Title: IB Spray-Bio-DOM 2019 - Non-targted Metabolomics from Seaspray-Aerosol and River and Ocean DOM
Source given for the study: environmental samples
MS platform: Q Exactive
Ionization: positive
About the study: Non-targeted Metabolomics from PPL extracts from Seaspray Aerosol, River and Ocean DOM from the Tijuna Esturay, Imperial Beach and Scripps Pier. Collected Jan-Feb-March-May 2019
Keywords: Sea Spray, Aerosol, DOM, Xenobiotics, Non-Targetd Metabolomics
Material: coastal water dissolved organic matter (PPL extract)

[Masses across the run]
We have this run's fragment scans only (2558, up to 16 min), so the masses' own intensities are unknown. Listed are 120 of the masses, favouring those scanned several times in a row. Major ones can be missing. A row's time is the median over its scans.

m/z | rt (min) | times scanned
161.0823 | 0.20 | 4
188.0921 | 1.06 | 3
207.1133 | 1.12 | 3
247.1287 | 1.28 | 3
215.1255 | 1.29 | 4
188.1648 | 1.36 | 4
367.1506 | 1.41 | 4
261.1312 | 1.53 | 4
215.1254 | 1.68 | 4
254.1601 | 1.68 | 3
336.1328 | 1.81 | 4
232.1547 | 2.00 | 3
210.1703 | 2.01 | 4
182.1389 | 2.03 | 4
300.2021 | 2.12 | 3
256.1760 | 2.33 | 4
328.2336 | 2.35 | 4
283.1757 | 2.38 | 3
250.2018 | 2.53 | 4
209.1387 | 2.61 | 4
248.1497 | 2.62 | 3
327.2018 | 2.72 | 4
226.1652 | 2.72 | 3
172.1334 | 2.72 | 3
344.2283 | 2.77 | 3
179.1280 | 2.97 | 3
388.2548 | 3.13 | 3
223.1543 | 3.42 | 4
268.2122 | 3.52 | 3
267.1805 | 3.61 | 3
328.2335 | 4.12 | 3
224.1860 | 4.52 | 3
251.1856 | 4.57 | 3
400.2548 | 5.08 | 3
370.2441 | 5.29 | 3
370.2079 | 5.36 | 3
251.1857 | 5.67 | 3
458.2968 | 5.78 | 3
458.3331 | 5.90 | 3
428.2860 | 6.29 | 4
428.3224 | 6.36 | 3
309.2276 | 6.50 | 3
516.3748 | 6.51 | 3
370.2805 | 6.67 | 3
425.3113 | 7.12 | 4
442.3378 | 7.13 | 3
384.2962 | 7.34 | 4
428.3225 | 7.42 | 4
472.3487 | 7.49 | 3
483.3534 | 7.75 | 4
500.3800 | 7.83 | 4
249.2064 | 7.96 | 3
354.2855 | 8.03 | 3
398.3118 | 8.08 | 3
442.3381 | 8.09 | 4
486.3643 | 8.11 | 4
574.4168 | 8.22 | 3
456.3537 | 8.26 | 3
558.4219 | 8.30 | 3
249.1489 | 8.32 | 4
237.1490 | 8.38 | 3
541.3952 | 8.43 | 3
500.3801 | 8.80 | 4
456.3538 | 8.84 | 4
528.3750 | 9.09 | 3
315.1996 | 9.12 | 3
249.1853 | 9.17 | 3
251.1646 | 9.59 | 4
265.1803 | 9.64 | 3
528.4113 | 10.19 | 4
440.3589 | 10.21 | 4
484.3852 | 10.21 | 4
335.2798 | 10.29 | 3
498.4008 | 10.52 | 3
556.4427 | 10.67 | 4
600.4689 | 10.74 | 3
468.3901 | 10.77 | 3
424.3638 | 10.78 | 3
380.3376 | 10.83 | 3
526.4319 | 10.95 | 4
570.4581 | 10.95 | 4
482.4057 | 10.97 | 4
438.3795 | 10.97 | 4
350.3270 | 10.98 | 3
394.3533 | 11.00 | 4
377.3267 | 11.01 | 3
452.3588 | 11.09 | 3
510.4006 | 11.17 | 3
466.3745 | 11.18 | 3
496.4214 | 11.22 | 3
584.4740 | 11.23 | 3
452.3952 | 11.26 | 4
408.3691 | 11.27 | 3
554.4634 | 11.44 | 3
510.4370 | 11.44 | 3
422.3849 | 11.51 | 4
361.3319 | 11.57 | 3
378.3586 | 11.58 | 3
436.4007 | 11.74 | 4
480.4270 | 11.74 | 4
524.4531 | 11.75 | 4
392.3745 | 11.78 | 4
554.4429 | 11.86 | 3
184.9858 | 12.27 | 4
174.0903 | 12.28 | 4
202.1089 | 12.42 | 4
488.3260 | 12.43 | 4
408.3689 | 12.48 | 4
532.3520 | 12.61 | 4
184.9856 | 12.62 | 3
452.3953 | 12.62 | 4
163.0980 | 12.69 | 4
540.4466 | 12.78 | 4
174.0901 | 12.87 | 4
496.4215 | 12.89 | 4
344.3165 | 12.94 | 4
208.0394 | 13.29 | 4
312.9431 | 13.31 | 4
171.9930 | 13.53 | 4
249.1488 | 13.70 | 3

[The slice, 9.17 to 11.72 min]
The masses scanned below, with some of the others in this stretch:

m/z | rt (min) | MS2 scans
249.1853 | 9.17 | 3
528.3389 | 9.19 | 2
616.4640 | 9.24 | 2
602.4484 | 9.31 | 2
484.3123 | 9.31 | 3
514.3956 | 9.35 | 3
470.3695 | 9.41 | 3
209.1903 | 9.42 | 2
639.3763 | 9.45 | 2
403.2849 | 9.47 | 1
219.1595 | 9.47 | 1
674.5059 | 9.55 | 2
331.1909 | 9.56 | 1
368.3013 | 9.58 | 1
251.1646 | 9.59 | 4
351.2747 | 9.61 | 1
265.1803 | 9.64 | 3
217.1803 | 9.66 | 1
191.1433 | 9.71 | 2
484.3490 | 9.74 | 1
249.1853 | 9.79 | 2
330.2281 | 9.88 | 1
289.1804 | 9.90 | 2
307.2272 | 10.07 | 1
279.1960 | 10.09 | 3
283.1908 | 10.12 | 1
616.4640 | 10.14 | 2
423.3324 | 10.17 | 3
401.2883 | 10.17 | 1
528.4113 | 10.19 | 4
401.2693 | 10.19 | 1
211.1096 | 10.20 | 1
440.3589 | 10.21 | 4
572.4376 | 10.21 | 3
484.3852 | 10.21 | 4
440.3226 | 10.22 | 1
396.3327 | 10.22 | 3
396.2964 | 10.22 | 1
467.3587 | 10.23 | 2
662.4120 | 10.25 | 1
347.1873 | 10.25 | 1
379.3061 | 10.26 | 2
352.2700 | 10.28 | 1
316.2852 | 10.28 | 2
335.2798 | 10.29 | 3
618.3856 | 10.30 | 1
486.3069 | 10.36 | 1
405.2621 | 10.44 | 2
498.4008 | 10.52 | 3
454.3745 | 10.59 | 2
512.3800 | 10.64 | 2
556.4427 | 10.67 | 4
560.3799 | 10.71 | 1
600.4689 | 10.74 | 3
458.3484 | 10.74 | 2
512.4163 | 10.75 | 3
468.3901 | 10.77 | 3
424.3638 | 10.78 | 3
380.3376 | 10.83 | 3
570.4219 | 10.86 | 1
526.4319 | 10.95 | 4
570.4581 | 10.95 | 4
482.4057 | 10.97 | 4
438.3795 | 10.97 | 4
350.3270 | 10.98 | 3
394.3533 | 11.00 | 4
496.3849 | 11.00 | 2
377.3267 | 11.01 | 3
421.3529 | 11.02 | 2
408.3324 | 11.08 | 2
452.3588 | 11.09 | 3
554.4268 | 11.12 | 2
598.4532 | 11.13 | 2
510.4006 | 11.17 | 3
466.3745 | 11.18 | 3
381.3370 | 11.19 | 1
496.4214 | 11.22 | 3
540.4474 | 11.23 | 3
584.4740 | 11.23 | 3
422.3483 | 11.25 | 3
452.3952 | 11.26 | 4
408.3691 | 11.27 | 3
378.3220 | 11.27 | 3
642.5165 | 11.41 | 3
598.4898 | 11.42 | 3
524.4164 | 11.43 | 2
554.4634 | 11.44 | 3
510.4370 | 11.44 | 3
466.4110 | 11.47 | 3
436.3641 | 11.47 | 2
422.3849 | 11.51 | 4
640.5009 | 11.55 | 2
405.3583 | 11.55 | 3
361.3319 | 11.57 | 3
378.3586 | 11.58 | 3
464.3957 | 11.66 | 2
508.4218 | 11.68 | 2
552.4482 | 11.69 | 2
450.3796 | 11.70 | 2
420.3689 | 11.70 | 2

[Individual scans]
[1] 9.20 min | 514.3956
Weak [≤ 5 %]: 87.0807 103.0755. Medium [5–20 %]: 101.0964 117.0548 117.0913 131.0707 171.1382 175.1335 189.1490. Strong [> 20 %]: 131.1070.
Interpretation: Likely formula C25H52O9 ([M+NH4]+, ion C25H56NO9+).
Peak formulas, by exact mass:
189.1490 C10H21O3+
175.1335 C9H19O3+
171.1382 C10H19O2+
131.1070 C7H15O2+
131.0707 C6H11O3+
117.0913 C6H13O2+
117.0548 C5H9O3+
103.0755 C5H11O2+
101.0964 C6H13O+
87.0807 C5H11O+

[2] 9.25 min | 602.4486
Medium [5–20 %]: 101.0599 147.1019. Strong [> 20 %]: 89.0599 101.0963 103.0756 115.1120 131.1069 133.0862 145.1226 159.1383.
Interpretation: Likely formula C29H60O11 ([M+NH4]+, ion C29H64NO11+).
Peak formulas, by exact mass:
159.1383 C9H19O2+
147.1019 C7H15O3+
145.1226 C8H17O2+
131.1069 C7H15O2+
115.1120 C7H15O+
103.0756 C5H11O2+
101.0963 C6H13O+
101.0599 C5H9O2+
89.0599 C4H9O2+

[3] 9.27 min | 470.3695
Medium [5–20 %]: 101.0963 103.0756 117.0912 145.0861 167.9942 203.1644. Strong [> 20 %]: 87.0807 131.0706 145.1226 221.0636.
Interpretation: Likely formula C23H48O8 ([M+NH4]+, ion C23H52NO8+).
Possible structures for C23H48O8 [M+NH4]+ (probability):
CCOCC(C)OCC(C)OCC(C)OCC(C)OCC(C)OCC(C)OCC(C)O: 0.26
CCOC(C)COC(C)COC(C)COC(C)COC(C)COC(C)COC(C)CO: 0.09
something else: 0.65
Peak formulas, by exact mass:
203.1644 C11H23O3+
145.1226 C8H17O2+
145.0861 C7H13O3+
131.0706 C6H11O3+
117.0912 C6H13O2+
103.0756 C5H11O2+
101.0963 C6H13O+
87.0807 C5H11O+

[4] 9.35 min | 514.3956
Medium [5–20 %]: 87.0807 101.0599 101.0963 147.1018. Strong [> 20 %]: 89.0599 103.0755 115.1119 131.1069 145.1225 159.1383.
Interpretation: Likely formula C25H52O9 ([M+NH4]+, ion C25H56NO9+).
Peak formulas, by exact mass:
159.1383 C9H19O2+
147.1018 C7H15O3+
145.1225 C8H17O2+
131.1069 C7H15O2+
115.1119 C7H15O+
103.0755 C5H11O2+
101.0963 C6H13O+
101.0599 C5H9O2+
89.0599 C4H9O2+
87.0807 C5H11O+

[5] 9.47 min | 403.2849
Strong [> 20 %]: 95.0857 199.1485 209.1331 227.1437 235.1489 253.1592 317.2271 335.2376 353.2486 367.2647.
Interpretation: Ion formula C25H39O4+; adduct and structure open.
Peak formulas, by exact mass:
367.2647 C25H35O2+ (2 H2O lost)
353.2486 C24H33O2+
335.2376 C24H31O+
317.2271 C24H29+
227.1437 C16H19O+ (C9H20O3 lost)
209.1331 C16H17+
199.1485 C15H19+
95.0857 C7H11+

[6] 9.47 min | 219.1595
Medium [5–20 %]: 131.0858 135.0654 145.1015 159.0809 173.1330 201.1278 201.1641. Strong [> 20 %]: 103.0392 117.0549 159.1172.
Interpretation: Likely formula C11H22O4 ([M+H]+, ion C11H23O4+).
Peak formulas, by exact mass:
135.0654 C5H11O4+ (C6H12 lost)
131.0858 C10H11+
117.0549 C5H9O3+ (C6H14O lost)
103.0392 C4H7O3+ (C7H16O lost)

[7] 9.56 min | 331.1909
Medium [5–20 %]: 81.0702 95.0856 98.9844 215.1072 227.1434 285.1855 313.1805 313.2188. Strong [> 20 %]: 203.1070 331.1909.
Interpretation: Ion formula C20H27O4+; adduct and structure open.
Possible structures for C20H26O4 [M+H]+ (probability):
15-Hydroxy-7-oxodehydroabietic acid, CC(C)(O)c1ccc2c(c1)C(=O)CC1C(C)(C(=O)O)CCCC21C: 0.20
something else: 0.80
Peak formulas, by exact mass:
331.1909 precursor
313.1805 C20H25O3+ (H2O lost)
285.1855 C19H25O2+ (CH2O2 lost)
227.1434 C16H19O+ (C4H8O3 lost)
215.1072 C14H15O2+ (C6H12O2 lost)
203.1070 C13H15O2+ (C7H12O2 lost)
95.0856 C7H11+
81.0702 C6H9+

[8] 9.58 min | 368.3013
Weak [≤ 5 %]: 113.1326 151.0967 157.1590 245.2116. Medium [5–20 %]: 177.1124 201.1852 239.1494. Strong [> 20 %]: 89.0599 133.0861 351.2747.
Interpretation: [M+NH4]+ of C18H38O6, probably 3,6,9,12,15-Pentaoxatricosan-1-ol, CCCCCCCCOCCOCCOCCOCCOCCO. Likely class: Organooxygen compounds.
Possible structures for C18H38O6 [M+NH4]+ (probability):
3,6,9,12,15-Pentaoxatricosan-1-ol, CCCCCCCCOCCOCCOCCOCCOCCO: 0.70
something else: 0.30
Peak formulas, by exact mass:
351.2747 C18H39O6+ (NH3 lost)
239.1494 C10H23O6+ (*OCCOCCOCCOCCOCCO)
201.1852 C12H25O2+ (*CCOCCOCCCCCCCC)
177.1124 C8H17O4+ (*CCOCCOCCOCCO)
157.1590 C10H21O+ (*CCOCCCCCCCC)
89.0599 C4H9O2+ (*CCOCCO)

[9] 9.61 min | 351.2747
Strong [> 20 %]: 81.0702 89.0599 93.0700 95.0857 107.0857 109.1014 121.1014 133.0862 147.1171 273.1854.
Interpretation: Appears at about the same time as scan 8, and together they fit one molecule, C18H38O6, as [M+NH4]+ there and [M+H]+ here. So this ion is probably C18H39O6+.
Peak formulas, by exact mass:
147.1171 C11H15+
121.1014 C9H13+
109.1014 C8H13+
107.0857 C8H11+
95.0857 C7H11+
93.0700 C7H9+
89.0599 C4H9O2+
81.0702 C6H9+

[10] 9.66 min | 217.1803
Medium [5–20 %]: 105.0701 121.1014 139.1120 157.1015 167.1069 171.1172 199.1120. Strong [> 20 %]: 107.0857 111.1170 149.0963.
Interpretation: Likely formula C12H24O3 ([M+H]+, ion C12H25O3+).
Peak formulas, by exact mass:
139.1120 C9H15O+
121.1014 C9H13+
111.1170 C8H15+ (C4H10O3 lost)
107.0857 C8H11+
105.0701 C8H9+

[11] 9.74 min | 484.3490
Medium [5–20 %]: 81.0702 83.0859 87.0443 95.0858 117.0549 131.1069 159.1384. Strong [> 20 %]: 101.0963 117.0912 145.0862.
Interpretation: Tentative formulas, best first: C23H50NO9+ 0.61. The first would be C23H46O9 as [M+NH4]+. If C23H50NO9+: assigned ions: 159.1384 C9H19O2+, 145.0862 C7H13O3+, 131.1069 C7H15O2+, 117.0912 C6H13O2+, 117.0549 C5H9O3+, 101.0963 C6H13O+, 95.0858 C7H11+, 87.0443 C4H7O2+, 83.0859 C6H11+, 81.0702 C6H9+. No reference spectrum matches.

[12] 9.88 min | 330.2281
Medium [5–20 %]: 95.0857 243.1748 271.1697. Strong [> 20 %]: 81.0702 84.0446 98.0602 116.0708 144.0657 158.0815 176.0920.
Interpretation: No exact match. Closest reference: aminoadipic-acid-C10:0, CCCCCCCCCC(=O)NC(CCCC(=O)O)C(=O)O ([M+H]+ 316.2118), shifted by +14.0157 (+CH2). 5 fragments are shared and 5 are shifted. So [M+H]+ of C17H31NO5. The formula is firmer than the structure.
Peak formulas, by exact mass:
176.0920 C7H14NO4+ (C10H18O lost)
158.0815 C7H12NO3+ (C10H20O2 lost)
144.0657 C6H10NO3+ (C11H22O2 lost)
116.0708 C5H10NO2+
98.0602 C5H8NO+
95.0857 C7H11+
84.0446 C4H6NO+
81.0702 C6H9+

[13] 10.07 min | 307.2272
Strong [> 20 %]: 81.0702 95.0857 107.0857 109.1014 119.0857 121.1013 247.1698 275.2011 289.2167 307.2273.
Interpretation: Level 3: related to the [M+H]+ ion of 8-[3-oxo-2-[(E)-pent-2-enyl]cyclopenten-1-yl]octanoic acid, CCC=CCC1=C(CCCCCCCC(=O)O)CCC1=O, with +CH2 (+14.0157 Da). 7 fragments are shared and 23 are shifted. Ion C19H31O3+, neutral C19H30O3. Treat the relationship as a lead only.
Peak formulas, by exact mass:
307.2273 precursor
289.2167 C19H29O2+ (H2O lost)
275.2011 C18H27O2+ (CH4O lost)
247.1698 C16H23O2+ (C3H8O lost)
121.1013 C9H13+ (C10H18O3 lost)
119.0857 C9H11+ (C10H20O3 lost)
109.1014 C8H13+ (C11H18O3 lost)
107.0857 C8H11+
95.0857 C7H11+
81.0702 C6H9+

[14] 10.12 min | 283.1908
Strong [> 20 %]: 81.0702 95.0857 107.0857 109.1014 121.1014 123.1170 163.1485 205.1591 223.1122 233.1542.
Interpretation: Likely formula C16H26O4 ([M+H]+, ion C16H27O4+).
Peak formulas, by exact mass:
233.1542 C15H21O2+
205.1591 C14H21O+ (C2H6O3 lost)
163.1485 C12H19+ (C4H8O4 lost)
123.1170 C9H15+ (C7H12O4 lost)
121.1014 C9H13+ (C7H14O4 lost)
109.1014 C8H13+ (C8H14O4 lost)
107.0857 C8H11+ (C8H16O4 lost)
95.0857 C7H11+ (C9H16O4 lost)
81.0702 C6H9+

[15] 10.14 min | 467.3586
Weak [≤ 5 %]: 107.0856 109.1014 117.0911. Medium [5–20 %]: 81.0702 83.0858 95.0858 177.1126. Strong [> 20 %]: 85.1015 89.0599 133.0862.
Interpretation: Ion formula probably C24H51O8+. This spectrum alone may not be enough to confirm it.
Possible structures for C24H50O8 [M+H]+ (probability):
CCCCCCCCCCOCCOCCOCCOCCOCCOCCOCCO: 0.20
something else: 0.80
Peak formulas, by exact mass:
177.1126 C8H17O4+
117.0911 C6H13O2+
109.1014 C8H13+
107.0856 C8H11+
95.0858 C7H11+
89.0599 C4H9O2+
85.1015 C6H13+
83.0858 C6H11+
81.0702 C6H9+

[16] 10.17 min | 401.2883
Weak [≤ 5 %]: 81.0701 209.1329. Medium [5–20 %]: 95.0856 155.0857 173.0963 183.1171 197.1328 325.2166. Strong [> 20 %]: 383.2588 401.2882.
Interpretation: Ion formula C20H42NaO6+; adduct and structure open. This ion alone may not settle the call.

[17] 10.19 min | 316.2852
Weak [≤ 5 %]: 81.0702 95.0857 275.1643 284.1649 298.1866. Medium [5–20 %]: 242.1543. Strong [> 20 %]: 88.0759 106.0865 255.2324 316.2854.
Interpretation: Likely N,N-bis(2-hydroxyethyl)tetradecanamide, CCCCCCCCCCCCCC(=O)N(CCO)CCO or a close isomer (C18H37NO3, [M+H]+).
Peak formulas, by exact mass:
316.2854 precursor
255.2324 C16H31O2+ (C2H7NO lost)
106.0865 C4H12NO2+
88.0759 C4H10NO+

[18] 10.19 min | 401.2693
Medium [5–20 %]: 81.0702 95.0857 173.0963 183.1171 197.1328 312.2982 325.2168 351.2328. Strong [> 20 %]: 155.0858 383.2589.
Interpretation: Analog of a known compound (COC(=O)CCC(C)C1CCC2C3CC(=O)C4CC(O)CCC4(C)C3CCC12C); mass difference -4.0313, -H4. 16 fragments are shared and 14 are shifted. Formula C25H36O4, [M+H]+. The link is tentative.
Peak formulas, by exact mass:
383.2589 C25H35O3+ (H2O lost)
351.2328 C24H31O2+
197.1328 C15H17+
183.1171 C14H15+
173.0963 C12H13O+
155.0858 C12H11+
95.0857 C7H11+
81.0702 C6H9+

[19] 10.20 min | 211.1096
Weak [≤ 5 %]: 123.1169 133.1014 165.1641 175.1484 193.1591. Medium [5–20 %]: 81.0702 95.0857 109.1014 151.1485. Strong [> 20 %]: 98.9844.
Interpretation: [M+H]+ of C8H19O4P; a weak lead is Di-n-butyl phosphate, CCCCOP(=O)(O)OCCCC or something close to it.
Possible structures for C8H19O4P [M+H]+ (probability):
Di-n-butyl phosphate, CCCCOP(=O)(O)OCCCC: 0.36
something else: 0.64
Peak formulas, by exact mass:
109.1014 C8H13+
98.9844 H4O4P+ (C8H16 lost)
95.0857 C7H11+
81.0702 C6H9+

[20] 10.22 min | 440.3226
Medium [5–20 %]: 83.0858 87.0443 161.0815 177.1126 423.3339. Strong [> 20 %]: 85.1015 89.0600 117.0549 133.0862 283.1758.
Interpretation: [M+NH4]+ of C21H42O8; a weak lead is CCCCCCCCOCCOCCOCCOCCOCCOCC(=O)OC or something close to it.
Possible structures for C21H42O8 [M+NH4]+ (probability):
CCCCCCCCOCCOCCOCCOCCOCCOCC(=O)OC: 0.34
something else: 0.66
Peak formulas, by exact mass:
283.1758 C12H27O7+ (C9H19NO lost)
177.1126 C8H17O4+
161.0815 C7H13O4+
117.0549 C5H9O3+
89.0600 C4H9O2+
87.0443 C4H7O2+
85.1015 C6H13+
83.0858 C6H11+

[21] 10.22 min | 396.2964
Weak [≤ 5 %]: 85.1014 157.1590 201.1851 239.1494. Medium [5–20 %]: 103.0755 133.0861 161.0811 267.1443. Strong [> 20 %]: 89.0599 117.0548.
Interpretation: [M+NH4]+ of C19H38O7; a weak lead is CCCCCCCCOCCOCCOCCOCCOCC(=O)OC or something close to it.
Possible structures for C19H38O7 [M+NH4]+ (probability):
CCCCCCCCOCCOCCOCCOCCOCC(=O)OC: 0.35
something else: 0.65
Peak formulas, by exact mass:
267.1443 C11H23O7+ (C8H19N lost)
239.1494 C10H23O6+ (C9H19NO lost)
201.1851 C12H25O2+ (C7H17NO5 lost)
161.0811 C7H13O4+
117.0548 C5H9O3+
103.0755 C5H11O2+
89.0599 C4H9O2+

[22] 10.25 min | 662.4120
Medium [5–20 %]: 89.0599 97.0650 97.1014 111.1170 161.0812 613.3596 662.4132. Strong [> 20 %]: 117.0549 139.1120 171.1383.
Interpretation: Likely formula C33H56O12 ([M+NH4]+, ion C33H60NO12+).
Peak formulas, by exact mass:
662.4132 precursor
613.3596 C32H53O11+
171.1383 C10H19O2+
161.0812 C7H13O4+
139.1120 C9H15O+
117.0549 C5H9O3+
111.1170 C8H15+
97.1014 C7H13+
97.0650 C6H9O+
89.0599 C4H9O2+

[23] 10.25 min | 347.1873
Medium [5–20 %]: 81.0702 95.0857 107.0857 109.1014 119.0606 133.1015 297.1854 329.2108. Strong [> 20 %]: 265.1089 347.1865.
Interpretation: Likely formula C21H22N4O ([M+H]+, ion C21H23N4O+). A better scan would help confirm this.
Peak formulas, by exact mass:
347.1865 precursor
265.1089 C15H13N4O+ (C6H10 lost)
119.0606 C7H7N2+
109.1014 C8H13+
107.0857 C8H11+
95.0857 C7H11+
81.0702 C6H9+

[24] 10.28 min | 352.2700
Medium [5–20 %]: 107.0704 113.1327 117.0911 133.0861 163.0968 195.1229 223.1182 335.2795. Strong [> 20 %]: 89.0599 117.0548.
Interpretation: Likely formula C17H34O6 ([M+NH4]+, ion C17H38NO6+).
Peak formulas, by exact mass:
223.1182 C9H19O6+ (C8H19N lost)
195.1229 C8H19O5+ (C9H19NO lost)
163.0968 C7H15O4+ (C10H23NO2 lost)
117.0911 C6H13O2+
117.0548 C5H9O3+
113.1327 C8H17+
107.0704 C4H11O3+
89.0599 C4H9O2+

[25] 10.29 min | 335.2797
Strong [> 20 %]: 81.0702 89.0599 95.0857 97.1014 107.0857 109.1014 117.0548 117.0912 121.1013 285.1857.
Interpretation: Likely formula C18H38O5 ([M+H]+, ion C18H39O5+). Likely class: Organooxygen compounds. A better scan would help confirm this.
Possible structures for C18H38O5 [M+H]+ (probability):
2-[2-[2-(2-decoxyethoxy)ethoxy]ethoxy]ethanol, CCCCCCCCCCOCCOCCOCCOCCO: 0.40
2-[2-[2-[2-(3-methylnonoxy)ethoxy]ethoxy]ethoxy]ethanol, CCCCCCC(C)CCOCCOCCOCCOCCO: 0.04
something else: 0.56
Peak formulas, by exact mass:
121.1013 C9H13+
117.0912 C6H13O2+
117.0548 C5H9O3+
109.1014 C8H13+
107.0857 C8H11+
97.1014 C7H13+
95.0857 C7H11+
81.0702 C6H9+

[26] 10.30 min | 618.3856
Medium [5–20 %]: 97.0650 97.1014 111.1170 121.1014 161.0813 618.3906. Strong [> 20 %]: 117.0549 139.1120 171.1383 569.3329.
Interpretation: Likely formula C31H52O11 ([M+NH4]+, ion C31H56NO11+).
Peak formulas, by exact mass:
618.3906 precursor
569.3329 C30H49O10+
171.1383 C10H19O2+
161.0813 C7H13O4+
139.1120 C9H15O+
121.1014 C9H13+
117.0549 C5H9O3+
111.1170 C8H15+
97.1014 C7H13+
97.0650 C6H9O+

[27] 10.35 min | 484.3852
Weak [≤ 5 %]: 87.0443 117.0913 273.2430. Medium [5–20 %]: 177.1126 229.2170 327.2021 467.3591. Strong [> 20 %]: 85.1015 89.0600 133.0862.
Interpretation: [M+NH4]+ of C24H50O8; a weak lead is CCCCCCCCCCOCCOCCOCCOCCOCCOCCOCCO or something close to it.
Peak formulas, by exact mass:
467.3591 C24H51O8+ (NH3 lost)
327.2021 C14H31O8+ (C10H23N lost)
229.2170 C14H29O2+
177.1126 C8H17O4+
117.0913 C6H13O2+
89.0600 C4H9O2+
87.0443 C4H7O2+
85.1015 C6H13+

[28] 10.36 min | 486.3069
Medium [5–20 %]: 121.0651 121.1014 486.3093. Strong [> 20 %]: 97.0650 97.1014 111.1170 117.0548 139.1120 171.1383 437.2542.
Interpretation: Likely formula C25H40O8 ([M+NH4]+, ion C25H44NO8+).
Peak formulas, by exact mass:
486.3093 precursor
437.2542 C24H37O7+
171.1383 C10H19O2+
139.1120 C9H15O+
121.1014 C9H13+
121.0651 C8H9O+
117.0548 C5H9O3+
111.1170 C8H15+
97.1014 C7H13+
97.0650 C6H9O+

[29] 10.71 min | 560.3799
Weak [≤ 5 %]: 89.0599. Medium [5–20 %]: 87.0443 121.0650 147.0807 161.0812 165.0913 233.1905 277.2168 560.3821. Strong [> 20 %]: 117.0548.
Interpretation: Likely formula C29H50O9 ([M+NH4]+, ion C29H54NO9+).
Possible structures for C29H50O9 [M+NH4]+ (probability):
COC(=O)COCCOCCOCCOCCOCCOCCOc1ccc(C(C)(C)CC(C)(C)C)cc1 (in silico): 0.22
CCCCCCCCc1ccc(OCCOCCOCCOCCOCCOCCOCC(=O)OC)cc1: 0.04
something else: 0.74
Peak formulas, by exact mass:
560.3821 precursor
277.2168 C18H29O2+
233.1905 C16H25O+
165.0913 C10H13O2+
161.0812 C7H13O4+
147.0807 C10H11O+
121.0650 C8H9O+
117.0548 C5H9O3+
89.0599 C4H9O2+
87.0443 C4H7O2+

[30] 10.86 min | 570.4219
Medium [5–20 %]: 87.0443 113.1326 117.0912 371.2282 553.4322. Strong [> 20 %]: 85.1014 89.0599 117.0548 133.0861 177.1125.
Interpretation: Likely formula C28H56O10 ([M+NH4]+, ion C28H60NO10+).
Peak formulas, by exact mass:
371.2282 C16H35O9+ (C12H25NO lost)
177.1125 C8H17O4+
117.0912 C6H13O2+
117.0548 C5H9O3+
113.1326 C8H17+
89.0599 C4H9O2+
87.0443 C4H7O2+
85.1014 C6H13+

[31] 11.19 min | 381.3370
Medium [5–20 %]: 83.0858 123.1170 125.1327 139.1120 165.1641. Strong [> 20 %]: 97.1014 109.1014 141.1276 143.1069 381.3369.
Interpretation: Ion formula probably C24H45O3+.
Peak formulas, by exact mass:
381.3369 precursor
165.1641 C12H21+
143.1069 C8H15O2+
141.1276 C9H17O+
139.1120 C9H15O+
125.1327 C9H17+
123.1170 C9H15+
109.1014 C8H13+
97.1014 C7H13+
83.0858 C6H11+

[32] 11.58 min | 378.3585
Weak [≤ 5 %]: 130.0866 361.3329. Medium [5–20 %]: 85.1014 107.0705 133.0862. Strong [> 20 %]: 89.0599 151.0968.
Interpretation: [M+NH4]+ of C21H44O4; a weak lead is 2-[2-(2-pentadecoxyethoxy)ethoxy]ethanol, CCCCCCCCCCCCCCCOCCOCCOCCO or something close to it. Likely class: Organooxygen compounds.
Peak formulas, by exact mass:
151.0968 C6H15O4+
107.0705 C4H11O3+
85.1014 C6H13+

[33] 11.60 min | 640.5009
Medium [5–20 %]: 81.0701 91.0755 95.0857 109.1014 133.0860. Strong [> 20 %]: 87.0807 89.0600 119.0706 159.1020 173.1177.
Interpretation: Likely formula C33H66O10 ([M+NH4]+, ion C33H70NO10+). A better scan would help confirm this.
Peak formulas, by exact mass:
173.1177 C9H17O3+
159.1020 C8H15O3+
119.0706 C5H11O3+
109.1014 C8H13+
95.0857 C7H11+
91.0755 C4H11O2+
89.0600 C4H9O2+
87.0807 C5H11O+
81.0701 C6H9+

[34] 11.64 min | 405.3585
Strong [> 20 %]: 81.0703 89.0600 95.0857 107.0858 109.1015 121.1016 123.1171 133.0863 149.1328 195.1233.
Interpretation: [M+H]+ of C23H48O5; a weak lead is 2-[2-[2-(2-pentadecoxyethoxy)ethoxy]ethoxy]ethanol, CCCCCCCCCCCCCCCOCCOCCOCCOCCO or something close to it. A better scan would help confirm this.
Peak formulas, by exact mass:
195.1233 C8H19O5+
149.1328 C11H17+
123.1171 C9H15+
121.1016 C9H13+
109.1015 C8H13+
107.0858 C8H11+
95.0857 C7H11+
81.0703 C6H9+

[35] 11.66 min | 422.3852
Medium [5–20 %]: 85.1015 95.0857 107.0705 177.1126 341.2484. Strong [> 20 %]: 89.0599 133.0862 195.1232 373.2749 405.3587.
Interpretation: Comes out with scan 34, and the two masses fit one molecule, C23H48O5, as [M+H]+ there and [M+NH4]+ here. [M+NH4]+ of C23H48O5; a weak lead is 2-[2-[2-(2-pentadecoxyethoxy)ethoxy]ethoxy]ethanol, CCCCCCCCCCCCCCCOCCOCCOCCOCCO or something close to it.
Possible structures for C23H48O5 [M+NH4]+ (probability):
2-[2-[2-(2-pentadecoxyethoxy)ethoxy]ethoxy]ethanol, CCCCCCCCCCCCCCCOCCOCCOCCOCCO: 0.37
something else: 0.63
Peak formulas, by exact mass:
405.3587 C23H49O5+ (NH3 lost)
195.1232 C8H19O5+
107.0705 C4H11O3+
95.0857 C7H11+
85.1015 C6H13+

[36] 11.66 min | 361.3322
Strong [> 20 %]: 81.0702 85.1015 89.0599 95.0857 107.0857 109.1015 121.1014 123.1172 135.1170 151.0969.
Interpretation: Appears at about the same time as scan 32, and together they fit one molecule, C21H44O4, as [M+NH4]+ there and [M+H]+ here. That would make the ion C21H45O4+.
Possible structures for C21H44O4 [M+H]+ (probability):
2-[2-(2-pentadecoxyethoxy)ethoxy]ethanol, CCCCCCCCCCCCCCCOCCOCCOCCO: 0.42
something else: 0.58
Peak formulas, by exact mass:
151.0969 C6H15O4+
135.1170 C10H15+
123.1172 C9H15+
121.1014 C9H13+
109.1015 C8H13+
107.0857 C8H11+
95.0857 C7H11+
85.1015 C6H13+
81.0702 C6H9+

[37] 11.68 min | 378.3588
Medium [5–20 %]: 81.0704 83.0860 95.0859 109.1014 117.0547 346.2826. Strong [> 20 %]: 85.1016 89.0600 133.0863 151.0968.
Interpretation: [M+NH4]+ of C21H44O4; a weak lead is 2-[2-(2-pentadecoxyethoxy)ethoxy]ethanol, CCCCCCCCCCCCCCCOCCOCCOCCO or something close to it. Likely class: Organooxygen compounds.
Peak formulas, by exact mass:
151.0968 C6H15O4+
117.0547 C5H9O3+
109.1014 C8H13+
95.0859 C7H11+
85.1016 C6H13+
83.0860 C6H11+
81.0704 C6H9+

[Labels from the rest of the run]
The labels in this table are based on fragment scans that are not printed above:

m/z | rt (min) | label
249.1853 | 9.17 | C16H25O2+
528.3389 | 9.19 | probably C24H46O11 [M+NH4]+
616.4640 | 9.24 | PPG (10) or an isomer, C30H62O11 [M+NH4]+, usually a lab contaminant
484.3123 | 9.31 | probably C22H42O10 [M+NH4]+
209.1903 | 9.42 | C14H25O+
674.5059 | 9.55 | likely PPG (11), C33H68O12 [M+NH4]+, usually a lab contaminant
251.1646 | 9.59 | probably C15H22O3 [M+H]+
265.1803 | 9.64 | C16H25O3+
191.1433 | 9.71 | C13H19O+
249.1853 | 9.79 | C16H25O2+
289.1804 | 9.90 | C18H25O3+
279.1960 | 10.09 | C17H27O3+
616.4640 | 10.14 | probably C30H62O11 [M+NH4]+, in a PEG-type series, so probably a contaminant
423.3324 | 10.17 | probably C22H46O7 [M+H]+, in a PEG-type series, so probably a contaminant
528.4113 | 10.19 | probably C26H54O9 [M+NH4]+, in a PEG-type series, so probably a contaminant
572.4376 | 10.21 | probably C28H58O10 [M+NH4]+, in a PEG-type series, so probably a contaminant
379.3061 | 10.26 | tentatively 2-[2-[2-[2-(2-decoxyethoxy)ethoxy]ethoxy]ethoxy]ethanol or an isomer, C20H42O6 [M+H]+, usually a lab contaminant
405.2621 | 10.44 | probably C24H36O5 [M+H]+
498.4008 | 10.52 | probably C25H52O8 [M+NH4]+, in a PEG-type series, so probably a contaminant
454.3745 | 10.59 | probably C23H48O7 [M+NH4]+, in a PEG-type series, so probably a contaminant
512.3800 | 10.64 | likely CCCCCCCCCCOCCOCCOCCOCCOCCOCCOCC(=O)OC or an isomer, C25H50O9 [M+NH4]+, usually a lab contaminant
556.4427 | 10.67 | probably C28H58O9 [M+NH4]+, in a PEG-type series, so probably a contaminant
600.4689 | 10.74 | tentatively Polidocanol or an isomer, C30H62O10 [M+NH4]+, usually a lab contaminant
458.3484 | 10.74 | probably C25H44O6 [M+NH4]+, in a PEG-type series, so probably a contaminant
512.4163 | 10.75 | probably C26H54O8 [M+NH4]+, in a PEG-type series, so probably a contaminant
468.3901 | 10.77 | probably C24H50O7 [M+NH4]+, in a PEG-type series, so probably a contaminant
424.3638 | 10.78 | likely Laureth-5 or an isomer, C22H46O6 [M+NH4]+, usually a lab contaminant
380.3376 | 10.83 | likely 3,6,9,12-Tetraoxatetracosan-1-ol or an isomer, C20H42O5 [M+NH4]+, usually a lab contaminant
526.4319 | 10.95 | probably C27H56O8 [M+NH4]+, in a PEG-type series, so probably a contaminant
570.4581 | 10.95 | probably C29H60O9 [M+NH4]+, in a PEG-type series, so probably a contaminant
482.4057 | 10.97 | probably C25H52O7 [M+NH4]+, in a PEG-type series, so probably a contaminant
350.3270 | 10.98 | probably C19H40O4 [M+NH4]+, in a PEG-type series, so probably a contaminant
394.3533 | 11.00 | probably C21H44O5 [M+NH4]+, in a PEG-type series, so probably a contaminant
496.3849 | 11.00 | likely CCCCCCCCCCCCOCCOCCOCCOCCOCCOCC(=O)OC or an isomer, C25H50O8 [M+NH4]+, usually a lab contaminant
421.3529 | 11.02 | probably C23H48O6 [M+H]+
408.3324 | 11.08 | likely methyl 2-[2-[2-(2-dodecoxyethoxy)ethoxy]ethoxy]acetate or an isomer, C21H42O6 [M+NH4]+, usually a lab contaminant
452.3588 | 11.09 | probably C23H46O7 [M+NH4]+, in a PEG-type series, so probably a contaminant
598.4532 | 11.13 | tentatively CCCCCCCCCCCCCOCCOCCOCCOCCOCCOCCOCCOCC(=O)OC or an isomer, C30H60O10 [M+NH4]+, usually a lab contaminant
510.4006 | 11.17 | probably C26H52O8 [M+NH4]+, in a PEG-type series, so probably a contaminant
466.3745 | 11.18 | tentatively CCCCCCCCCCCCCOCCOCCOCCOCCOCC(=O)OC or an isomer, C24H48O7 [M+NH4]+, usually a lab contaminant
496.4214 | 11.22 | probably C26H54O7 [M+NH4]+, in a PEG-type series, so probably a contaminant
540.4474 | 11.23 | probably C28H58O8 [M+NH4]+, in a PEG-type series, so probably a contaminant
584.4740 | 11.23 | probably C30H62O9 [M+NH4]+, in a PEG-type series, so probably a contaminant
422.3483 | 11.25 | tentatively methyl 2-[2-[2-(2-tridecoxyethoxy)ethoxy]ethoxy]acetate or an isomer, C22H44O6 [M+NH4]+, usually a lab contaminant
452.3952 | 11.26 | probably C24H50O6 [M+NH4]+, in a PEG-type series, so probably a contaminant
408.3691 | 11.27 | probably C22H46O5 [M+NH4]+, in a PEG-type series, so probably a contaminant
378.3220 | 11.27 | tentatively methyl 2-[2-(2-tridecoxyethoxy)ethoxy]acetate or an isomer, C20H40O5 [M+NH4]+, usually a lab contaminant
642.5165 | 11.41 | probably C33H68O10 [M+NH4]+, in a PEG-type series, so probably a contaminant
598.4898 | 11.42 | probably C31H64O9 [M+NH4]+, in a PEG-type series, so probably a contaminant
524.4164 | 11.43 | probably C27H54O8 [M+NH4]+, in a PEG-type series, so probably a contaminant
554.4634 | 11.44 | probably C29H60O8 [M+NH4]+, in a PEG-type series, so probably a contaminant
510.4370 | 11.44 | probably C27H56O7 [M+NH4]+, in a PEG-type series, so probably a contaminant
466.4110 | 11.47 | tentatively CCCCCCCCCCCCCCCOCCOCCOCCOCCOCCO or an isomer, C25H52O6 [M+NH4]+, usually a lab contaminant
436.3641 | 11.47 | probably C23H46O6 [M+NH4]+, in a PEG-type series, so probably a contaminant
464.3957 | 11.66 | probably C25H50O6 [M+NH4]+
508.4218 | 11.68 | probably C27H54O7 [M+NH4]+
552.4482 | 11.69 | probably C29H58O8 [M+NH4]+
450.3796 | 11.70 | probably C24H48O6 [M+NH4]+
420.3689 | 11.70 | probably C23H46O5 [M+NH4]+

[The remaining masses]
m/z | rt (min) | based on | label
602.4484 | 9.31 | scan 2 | probably C29H60O11 [M+NH4]+, in a PEG-type series, so probably a contaminant
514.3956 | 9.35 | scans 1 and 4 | probably C25H52O9 [M+NH4]+, in a PEG-type series, so probably a contaminant
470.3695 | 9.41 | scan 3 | probably C23H48O8 [M+NH4]+, in a PEG-type series, so probably a contaminant
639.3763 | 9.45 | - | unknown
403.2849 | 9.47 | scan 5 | C25H39O4+
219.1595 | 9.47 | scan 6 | probably C11H22O4 [M+H]+
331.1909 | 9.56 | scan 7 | C20H27O4+
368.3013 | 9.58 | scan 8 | likely 3,6,9,12,15-Pentaoxatricosan-1-ol, C18H38O6 [M+NH4]+, usually a lab contaminant
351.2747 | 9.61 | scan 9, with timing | probably [M+H]+ of the molecule that gives 368.3013 (likely 3,6,9,12,15-Pentaoxatricosan-1-ol), usually a lab contaminant
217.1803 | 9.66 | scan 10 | probably C12H24O3 [M+H]+
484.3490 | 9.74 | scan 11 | unknown
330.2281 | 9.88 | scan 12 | probably C17H31NO5 [M+H]+
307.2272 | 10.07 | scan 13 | probably C19H30O3 [M+H]+
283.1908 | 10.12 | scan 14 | probably C16H26O4 [M+H]+
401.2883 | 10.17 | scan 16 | probably C20H42NaO6+
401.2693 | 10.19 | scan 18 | probably C25H36O4 [M+H]+
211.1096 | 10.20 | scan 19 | tentatively Di-n-butyl phosphate or an isomer, C8H19O4P [M+H]+, usually a lab contaminant
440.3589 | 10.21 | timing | probably [M+NH4]+ of the molecule that gives 423.3324 (C22H46O7), in a PEG-type series, so probably a contaminant
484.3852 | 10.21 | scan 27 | tentatively CCCCCCCCCCOCCOCCOCCOCCOCCOCCOCCO or an isomer, C24H50O8 [M+NH4]+, usually a lab contaminant
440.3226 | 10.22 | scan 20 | tentatively CCCCCCCCOCCOCCOCCOCCOCCOCC(=O)OC or an isomer, C21H42O8 [M+NH4]+, usually a lab contaminant
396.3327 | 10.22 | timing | probably [M+NH4]+ of the molecule that gives 379.3061 (C20H42O6), usually a lab contaminant
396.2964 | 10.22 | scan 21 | tentatively CCCCCCCCOCCOCCOCCOCCOCC(=O)OC or an isomer, C19H38O7 [M+NH4]+, usually a lab contaminant
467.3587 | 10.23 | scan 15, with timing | probably [M+H]+ of the molecule that gives 484.3852 (tentatively CCCCCCCCCCOCCOCCOCCOCCOCCOCCOCCO or an isomer), usually a lab contaminant
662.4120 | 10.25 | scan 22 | probably C33H56O12 [M+NH4]+
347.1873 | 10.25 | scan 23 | probably C21H22N4O [M+H]+
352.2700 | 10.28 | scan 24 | probably C17H34O6 [M+NH4]+
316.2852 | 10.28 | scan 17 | likely N,N-bis(2-hydroxyethyl)tetradecanamide or an isomer, C18H37NO3 [M+H]+, usually a lab contaminant
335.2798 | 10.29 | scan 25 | probably C18H38O5 [M+H]+, in a PEG-type series, so probably a contaminant
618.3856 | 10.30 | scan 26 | probably C31H52O11 [M+NH4]+
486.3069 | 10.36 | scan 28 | probably C25H40O8 [M+NH4]+
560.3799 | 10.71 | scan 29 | probably C29H50O9 [M+NH4]+, in a PEG-type series, so probably a contaminant
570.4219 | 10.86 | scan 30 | probably C28H56O10 [M+NH4]+, in a PEG-type series, so probably a contaminant
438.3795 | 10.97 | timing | probably [M+NH4]+ of the molecule that gives 421.3529 (C23H48O6)
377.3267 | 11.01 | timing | probably [M+H]+ of the molecule that gives 394.3533 (C21H44O5), in a PEG-type series, so probably a contaminant
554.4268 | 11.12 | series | probably a PEG-type polymer or detergent, in a series 44.026 Da apart in neutral mass
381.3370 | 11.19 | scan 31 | tentatively C24H45O3+
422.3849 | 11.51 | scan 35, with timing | probably [M+NH4]+ of the molecule that gives 405.3583 (C23H48O5), usually a lab contaminant
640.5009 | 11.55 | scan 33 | probably C33H66O10 [M+NH4]+
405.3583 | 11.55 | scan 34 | tentatively 2-[2-[2-(2-pentadecoxyethoxy)ethoxy]ethoxy]ethanol or an isomer, C23H48O5 [M+H]+, usually a lab contaminant
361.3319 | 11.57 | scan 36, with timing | probably [M+H]+ of the molecule that gives 378.3586 (tentatively 2-[2-(2-pentadecoxyethoxy)ethoxy]ethanol or an isomer), usually a lab contaminant
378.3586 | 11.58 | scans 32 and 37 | tentatively 2-[2-(2-pentadecoxyethoxy)ethoxy]ethanol or an isomer, C21H44O4 [M+NH4]+, usually a lab contaminant

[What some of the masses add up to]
- At 9.58 min, 2 masses probably come from one molecule, likely 3,6,9,12,15-Pentaoxatricosan-1-ol (C18H38O6), usually a lab contaminant: 368.3013 [M+NH4]+ and 351.2747 [M+H]+.
- At 10.17 min, 2 masses probably come from one molecule, C22H46O7, in a PEG-type series, so probably a contaminant: 423.3324 [M+H]+ and 440.3589 [M+NH4]+.
- At 10.21 min, 2 masses probably come from one molecule, tentatively CCCCCCCCCCOCCOCCOCCOCCOCCOCCOCCO or an isomer (C24H50O8), usually a lab contaminant: 484.3852 [M+NH4]+ and 467.3587 [M+H]+.
- At 10.26 min, 2 masses probably come from one molecule, tentatively 2-[2-[2-[2-(2-decoxyethoxy)ethoxy]ethoxy]ethoxy]ethanol or an isomer (C20H42O6), usually a lab contaminant: 379.3061 [M+H]+ and 396.3327 [M+NH4]+.
- At 11.00 min, 2 masses probably come from one molecule, C21H44O5, in a PEG-type series, so probably a contaminant: 394.3533 [M+NH4]+ and 377.3267 [M+H]+.
- At 11.02 min, 2 masses probably come from one molecule, C23H48O6: 421.3529 [M+H]+ and 438.3795 [M+NH4]+.
- At 11.55 min, 2 masses probably come from one molecule, tentatively 2-[2-[2-(2-pentadecoxyethoxy)ethoxy]ethoxy]ethanol or an isomer (C23H48O5), usually a lab contaminant: 405.3583 [M+H]+ and 422.3849 [M+NH4]+.
- At 11.58 min, 2 masses probably come from one molecule, tentatively 2-[2-(2-pentadecoxyethoxy)ethoxy]ethanol or an isomer (C21H44O4), usually a lab contaminant: 378.3586 [M+NH4]+ and 361.3319 [M+H]+.